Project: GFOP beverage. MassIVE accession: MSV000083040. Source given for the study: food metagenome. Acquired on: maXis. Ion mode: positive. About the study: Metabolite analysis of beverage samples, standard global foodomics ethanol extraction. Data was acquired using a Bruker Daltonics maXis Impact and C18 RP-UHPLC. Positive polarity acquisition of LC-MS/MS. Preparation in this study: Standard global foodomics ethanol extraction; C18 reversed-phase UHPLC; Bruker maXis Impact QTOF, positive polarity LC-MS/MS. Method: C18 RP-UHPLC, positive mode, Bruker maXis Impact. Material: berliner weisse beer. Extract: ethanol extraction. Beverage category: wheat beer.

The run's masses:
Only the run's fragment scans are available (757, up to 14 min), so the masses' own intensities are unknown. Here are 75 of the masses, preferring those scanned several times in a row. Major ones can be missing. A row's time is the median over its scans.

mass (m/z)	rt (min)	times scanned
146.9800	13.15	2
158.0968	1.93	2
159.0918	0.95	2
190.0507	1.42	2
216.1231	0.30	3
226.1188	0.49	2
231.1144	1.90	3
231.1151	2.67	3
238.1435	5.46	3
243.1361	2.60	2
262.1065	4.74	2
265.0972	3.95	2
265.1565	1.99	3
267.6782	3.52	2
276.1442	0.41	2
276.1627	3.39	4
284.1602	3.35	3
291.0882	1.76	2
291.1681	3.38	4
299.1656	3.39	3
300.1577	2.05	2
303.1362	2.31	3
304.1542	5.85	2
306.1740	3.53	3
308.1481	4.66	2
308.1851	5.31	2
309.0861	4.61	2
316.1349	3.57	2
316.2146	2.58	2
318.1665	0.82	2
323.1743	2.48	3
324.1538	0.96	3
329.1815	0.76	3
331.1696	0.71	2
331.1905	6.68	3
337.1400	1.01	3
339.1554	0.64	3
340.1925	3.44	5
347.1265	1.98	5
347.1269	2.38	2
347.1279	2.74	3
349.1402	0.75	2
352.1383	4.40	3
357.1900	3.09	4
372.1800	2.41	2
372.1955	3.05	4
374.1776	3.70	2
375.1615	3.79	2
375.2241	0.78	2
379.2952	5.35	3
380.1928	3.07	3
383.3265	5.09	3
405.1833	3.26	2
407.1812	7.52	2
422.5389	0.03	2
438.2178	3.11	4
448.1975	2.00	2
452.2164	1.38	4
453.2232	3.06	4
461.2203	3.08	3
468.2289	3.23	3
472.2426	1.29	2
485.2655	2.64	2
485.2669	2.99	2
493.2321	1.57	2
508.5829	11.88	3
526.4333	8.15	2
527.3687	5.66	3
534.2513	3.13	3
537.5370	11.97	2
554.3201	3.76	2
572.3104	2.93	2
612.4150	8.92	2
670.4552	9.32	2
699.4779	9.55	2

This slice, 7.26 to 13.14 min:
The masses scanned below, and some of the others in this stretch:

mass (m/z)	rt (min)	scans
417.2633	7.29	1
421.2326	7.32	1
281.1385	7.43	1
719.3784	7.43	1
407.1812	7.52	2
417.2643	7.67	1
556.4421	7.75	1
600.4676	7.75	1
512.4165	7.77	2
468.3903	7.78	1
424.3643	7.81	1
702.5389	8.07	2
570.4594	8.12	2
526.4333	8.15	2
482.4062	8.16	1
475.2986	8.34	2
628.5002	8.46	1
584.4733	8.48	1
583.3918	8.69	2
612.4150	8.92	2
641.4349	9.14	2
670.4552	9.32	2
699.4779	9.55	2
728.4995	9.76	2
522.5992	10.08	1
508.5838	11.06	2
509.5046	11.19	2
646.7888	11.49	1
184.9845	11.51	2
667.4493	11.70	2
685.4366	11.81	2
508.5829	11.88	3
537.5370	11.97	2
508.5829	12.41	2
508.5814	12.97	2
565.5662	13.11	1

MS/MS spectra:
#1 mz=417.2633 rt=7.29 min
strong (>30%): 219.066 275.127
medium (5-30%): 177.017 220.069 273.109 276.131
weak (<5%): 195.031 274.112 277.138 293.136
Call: C25H37O5+; most likely C25H36O5 as [M+H]+. No structure assigned.
Fragment ions:
  275.127 C16H19O4+
  219.066 C12H11O4+
  177.017 C9H5O4+

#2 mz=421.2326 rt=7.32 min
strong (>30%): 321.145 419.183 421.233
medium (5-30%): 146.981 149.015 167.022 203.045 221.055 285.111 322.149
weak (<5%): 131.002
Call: [M+Na]+ of C18H39O7P: Tri(butoxyethyl)phosphate, CCCCOCCOP(=O)(OCCOCCCC)OCCOCCCC.

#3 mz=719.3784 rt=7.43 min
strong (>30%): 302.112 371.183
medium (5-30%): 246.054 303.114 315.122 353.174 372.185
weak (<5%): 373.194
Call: Ranked ion formulas (unconfirmed): C42H55O10+, score 0.16.

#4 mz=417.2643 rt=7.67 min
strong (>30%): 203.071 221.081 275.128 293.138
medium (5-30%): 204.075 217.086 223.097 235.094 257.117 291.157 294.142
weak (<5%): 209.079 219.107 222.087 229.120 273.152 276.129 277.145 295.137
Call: [M+H]+ of C25H36O5; best candidate, uncertain: Colupox a, CC(C)=CCC1(CC=C(C)C)C(=O)C(C(=O)C(C)C)=C2OC(C(C)(C)O)CC2=C1O.
Fragment ions:
  293.138 C16H21O5+
  291.157 C17H23O4+
  275.128 C16H19O4+
  257.117 C16H17O3+
  223.097 C12H15O4+
  221.081 C12H13O4+
  217.086 C13H13O3+
  203.071 C12H11O3+
Ranked candidates for C25H36O5 [M+H]+:
  Colupox a, CC(C)=CCC1(CC=C(C)C)C(=O)C(C(=O)C(C)C)=C2OC(C(C)(C)O)CC2=C1O (0.54)
  CC(C)=CCC1=C2OC(C(C)(C)O)CC2(CC=C(C)C)C(=O)C(C(=O)C(C)C)=C1O (0.07)
  Colupox b, CC(C)=CCC12CC(C(C)C)OC1=C(CC1OC1(C)C)C(O)=C(C(=O)C(C)C)C2=O (0.03)
  not listed (0.36)

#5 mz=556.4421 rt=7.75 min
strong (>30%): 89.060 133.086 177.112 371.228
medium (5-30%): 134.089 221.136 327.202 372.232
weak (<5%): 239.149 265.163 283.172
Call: Likely Octaethylene glycol monododecyl ether, CCCCCCCCCCCCOCCOCCOCCOCCOCCOCCOCCOCCO or a close isomer (C28H58O9, [M+NH4]+). Class: Organooxygen compounds.
Fragment ions:
  371.228 C16H35O9+
  327.202 C14H31O8+
  239.149 C10H23O6+
  221.136 C10H21O5+
  177.112 C8H17O4+
  133.086 C6H13O3+
  89.060 C4H9O2+

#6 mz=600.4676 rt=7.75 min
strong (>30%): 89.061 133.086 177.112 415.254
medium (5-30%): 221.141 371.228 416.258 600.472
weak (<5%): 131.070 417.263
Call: Likely Polidocanol, CCCCCCCCCCCCOCCOCCOCCOCCOCCOCCOCCOCCOCCO or a close isomer (C30H62O10, [M+NH4]+).
Fragment ions:
  600.472 C30H66NO10+ (precursor)
  415.254 C18H39O10+
  371.228 C16H35O9+
  177.112 C8H17O4+
  133.086 C6H13O3+
  89.061 C4H9O2+

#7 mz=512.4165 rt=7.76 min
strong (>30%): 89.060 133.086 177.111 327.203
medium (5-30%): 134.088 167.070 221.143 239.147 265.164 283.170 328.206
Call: C26H58NO8+; most likely C26H54O8 as [M+NH4]+. No structure assigned. Class: Organooxygen compounds.
Fragment ions:
  327.203 C14H31O8+
  265.164 C12H25O6+
  239.147 C10H23O6+
  177.111 C8H17O4+
  167.070 C9H11O3+
  133.086 C6H13O3+
  89.060 C4H9O2+
Ranked candidates for C26H54O8 [M+NH4]+:
  Dodecylheptaglycol, CCCCCCCCCCCCOCCOCCOCCOCCOCCOCCOCCO (0.38)
  CCCCCCCCCCC(C)OCCOCCOCCOCCOCCOCCOCCO (in silico) (0.04)
  CCCCCCCC(CCCC)OCCOCCOCCOCCOCCOCCOCCO (0.04)
  not listed (0.54)

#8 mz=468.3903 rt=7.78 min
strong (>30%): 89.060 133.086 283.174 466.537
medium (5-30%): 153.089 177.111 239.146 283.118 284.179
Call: C24H54NO7+; most likely C24H50O7 as [M+NH4]+. No structure assigned. Class: Organooxygen compounds.
Fragment ions:
  283.174 C12H27O7+
Ranked candidates for C24H50O7 [M+NH4]+:
  Hexaethylene glycol monododecyl ether, CCCCCCCCCCCCOCCOCCOCCOCCOCCOCCO (0.14)
  CCCCCCCCCCC(C)OCCOCCOCCOCCOCCOCCO (in silico) (0.10)
  CC(C)CC(C)CC(CC(C)C)OCCOCCOCCOCCOCCOCCO (0.05)
  not listed (0.71)

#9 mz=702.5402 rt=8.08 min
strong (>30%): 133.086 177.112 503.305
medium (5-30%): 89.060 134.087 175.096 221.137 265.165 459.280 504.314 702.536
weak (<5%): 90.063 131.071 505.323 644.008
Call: Best ion formula, uncertain: C35H76NO12+.
Fragment ions:
  702.536 C35H76NO12+ (precursor)
  503.305 C22H47O12+
  459.280 C20H43O11+
  265.165 C12H25O6+
  221.137 C10H21O5+
  177.112 C8H17O4+
  175.096 C8H15O4+
  133.086 C6H13O3+
  89.060 C4H9O2+
Ranked candidates for C35H72O12 [M+NH4]+:
  CCCCCCCCCCCCCOCCOCCOCCOCCOCCOCCOCCOCCOCCOCCOCCO (0.26)
  CCCCCCCCCCCC(C)OCCOCCOCCOCCOCCOCCOCCOCCOCCOCCOCCO (in silico) (0.04)
  not listed (0.70)

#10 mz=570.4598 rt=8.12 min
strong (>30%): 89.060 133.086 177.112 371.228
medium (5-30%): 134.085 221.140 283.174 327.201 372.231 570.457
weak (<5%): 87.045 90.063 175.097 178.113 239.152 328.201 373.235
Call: C29H64NO9+; most likely C29H60O9 as [M+NH4]+. No structure assigned.
Fragment ions:
  570.457 C29H64NO9+ (precursor)
  371.228 C16H35O9+
  327.201 C14H31O8+
  283.174 C12H27O7+
  221.140 C10H21O5+
  177.112 C8H17O4+
  133.086 C6H13O3+
  89.060 C4H9O2+
Ranked candidates for C29H60O9 [M+NH4]+:
  CCCCCCCCCCCC(C)OCCOCCOCCOCCOCCOCCOCCOCCO (0.26)
  CCCCCCCCCCCCCOCCOCCOCCOCCOCCOCCOCCOCCO (0.14)
  CCCCCCCCCCC(CC)OCCOCCOCCOCCOCCOCCOCCOCCO (in silico) (0.04)
  CCCCCCC(CCCCCC)OCCOCCOCCOCCOCCOCCOCCOCCO (in silico) (0.03)
  not listed (0.53)

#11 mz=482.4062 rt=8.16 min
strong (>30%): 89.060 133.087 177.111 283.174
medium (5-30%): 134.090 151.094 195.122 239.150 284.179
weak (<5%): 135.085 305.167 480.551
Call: C25H56NO7+; most likely C25H52O7 as [M+NH4]+. No structure assigned. Class: Organooxygen compounds.
Fragment ions:
  283.174 C12H27O7+
  239.150 C10H23O6+
  195.122 C8H19O5+
Ranked candidates for C25H52O7 [M+NH4]+:
  CCCCCCCCCCCCCOCCOCCOCCOCCOCCOCCO (0.24)
  CCCCCCCCCCCC(C)OCCOCCOCCOCCOCCOCCO (in silico) (0.08)
  not listed (0.68)

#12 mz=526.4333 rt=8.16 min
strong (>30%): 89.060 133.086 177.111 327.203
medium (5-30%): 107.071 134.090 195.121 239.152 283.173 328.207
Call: C27H60NO8+; most likely C27H56O8 as [M+NH4]+. No structure assigned. Class: Organooxygen compounds.
Fragment ions:
  327.203 C14H31O8+
  283.173 C12H27O7+
  107.071 C4H11O3+
Ranked candidates for C27H56O8 [M+NH4]+:
  CCCCCCCCCCCCCOCCOCCOCCOCCOCCOCCOCCO (0.19)
  CCCCCCCCCCCC(C)OCCOCCOCCOCCOCCOCCOCCO (in silico) (0.10)
  not listed (0.71)

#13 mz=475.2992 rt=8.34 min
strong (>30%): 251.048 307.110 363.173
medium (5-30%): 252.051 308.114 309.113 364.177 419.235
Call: C28H44O4P+; most likely C28H43O4P as [M+H]+. No structure assigned. Class: Organic phosphoric acids and derivatives.
Fragment ions:
  419.235 C24H36O4P+ loss of C4H8
  363.173 C20H28O4P+
  307.110 C16H20O4P+

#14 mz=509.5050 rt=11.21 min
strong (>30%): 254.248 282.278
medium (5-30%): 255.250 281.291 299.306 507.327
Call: C32H65N2O2+; most likely C32H64N2O2 as [M+H]+. No structure assigned.
Fragment ions:
  299.306 C18H39N2O+
  282.278 C18H36NO+
  254.248 C16H32NO+
Ranked candidates for C32H64N2O2 [M+H]+:
  N-[2-(tetradecanoylamino)ethyl]hexadecanamide, CCCCCCCCCCCCCCCC(=O)NCCNC(=O)CCCCCCCCCCCCC (0.50)
  not listed (0.50)

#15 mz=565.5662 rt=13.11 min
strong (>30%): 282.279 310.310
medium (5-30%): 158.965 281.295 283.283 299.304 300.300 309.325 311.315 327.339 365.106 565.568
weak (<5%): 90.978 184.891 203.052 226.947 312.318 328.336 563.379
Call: C36H73N2O2+; most likely C36H72N2O2 as [M+H]+. No structure assigned. Class: Fatty Acyls.
Fragment ions:
  565.568 C36H73N2O2+ (precursor)
  327.339 C20H43N2O+
  310.310 C20H40NO+
  309.325 C20H41N2+
  299.304 C18H39N2O+
  282.279 C18H36NO+
  281.295 C18H37N2+
Ranked candidates for C36H72N2O2 [M+H]+:
  N-[2-(hexadecanoylamino)ethyl]octadecanamide, CCCCCCCCCCCCCCCCCC(=O)NCCNC(=O)CCCCCCCCCCCCCCC (0.60)
  not listed (0.40)

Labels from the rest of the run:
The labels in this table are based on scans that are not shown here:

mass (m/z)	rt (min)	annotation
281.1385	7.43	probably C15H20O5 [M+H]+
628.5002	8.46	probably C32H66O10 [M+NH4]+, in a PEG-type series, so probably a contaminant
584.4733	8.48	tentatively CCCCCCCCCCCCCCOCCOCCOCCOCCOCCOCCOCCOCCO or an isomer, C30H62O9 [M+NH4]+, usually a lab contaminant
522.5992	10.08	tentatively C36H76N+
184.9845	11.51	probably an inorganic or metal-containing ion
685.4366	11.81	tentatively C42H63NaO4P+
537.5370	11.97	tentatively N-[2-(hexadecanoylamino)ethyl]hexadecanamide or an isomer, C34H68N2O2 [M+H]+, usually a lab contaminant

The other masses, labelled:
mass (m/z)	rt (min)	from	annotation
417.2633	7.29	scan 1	probably C25H36O5 [M+H]+
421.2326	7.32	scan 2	likely Tri(butoxyethyl)phosphate, C18H39O7P [M+Na]+, usually a lab contaminant
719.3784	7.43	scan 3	unknown
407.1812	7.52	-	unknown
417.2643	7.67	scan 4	tentatively Colupox a, C25H36O5 [M+H]+
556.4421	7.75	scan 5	likely Octaethylene glycol monododecyl ether or an isomer, C28H58O9 [M+NH4]+, usually a lab contaminant
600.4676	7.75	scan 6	likely Polidocanol or an isomer, C30H62O10 [M+NH4]+, usually a lab contaminant
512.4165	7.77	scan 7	probably C26H54O8 [M+NH4]+, in a PEG-type series, so probably a contaminant
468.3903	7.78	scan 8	probably C24H50O7 [M+NH4]+, in a PEG-type series, so probably a contaminant
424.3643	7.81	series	likely a PEG-type polymer or detergent, one of a series 44.026 Da apart in neutral mass
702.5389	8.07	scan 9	tentatively C35H76NO12+
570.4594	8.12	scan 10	probably C29H60O9 [M+NH4]+
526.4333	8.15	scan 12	probably C27H56O8 [M+NH4]+
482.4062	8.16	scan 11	probably C25H52O7 [M+NH4]+
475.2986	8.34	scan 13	probably C28H43O4P [M+H]+
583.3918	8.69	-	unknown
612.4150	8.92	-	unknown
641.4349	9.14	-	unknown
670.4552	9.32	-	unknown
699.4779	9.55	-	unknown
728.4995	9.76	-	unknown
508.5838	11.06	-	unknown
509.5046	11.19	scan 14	probably C32H64N2O2 [M+H]+
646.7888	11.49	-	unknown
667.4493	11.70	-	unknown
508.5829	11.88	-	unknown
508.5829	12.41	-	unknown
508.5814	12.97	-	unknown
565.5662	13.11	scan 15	probably C36H72N2O2 [M+H]+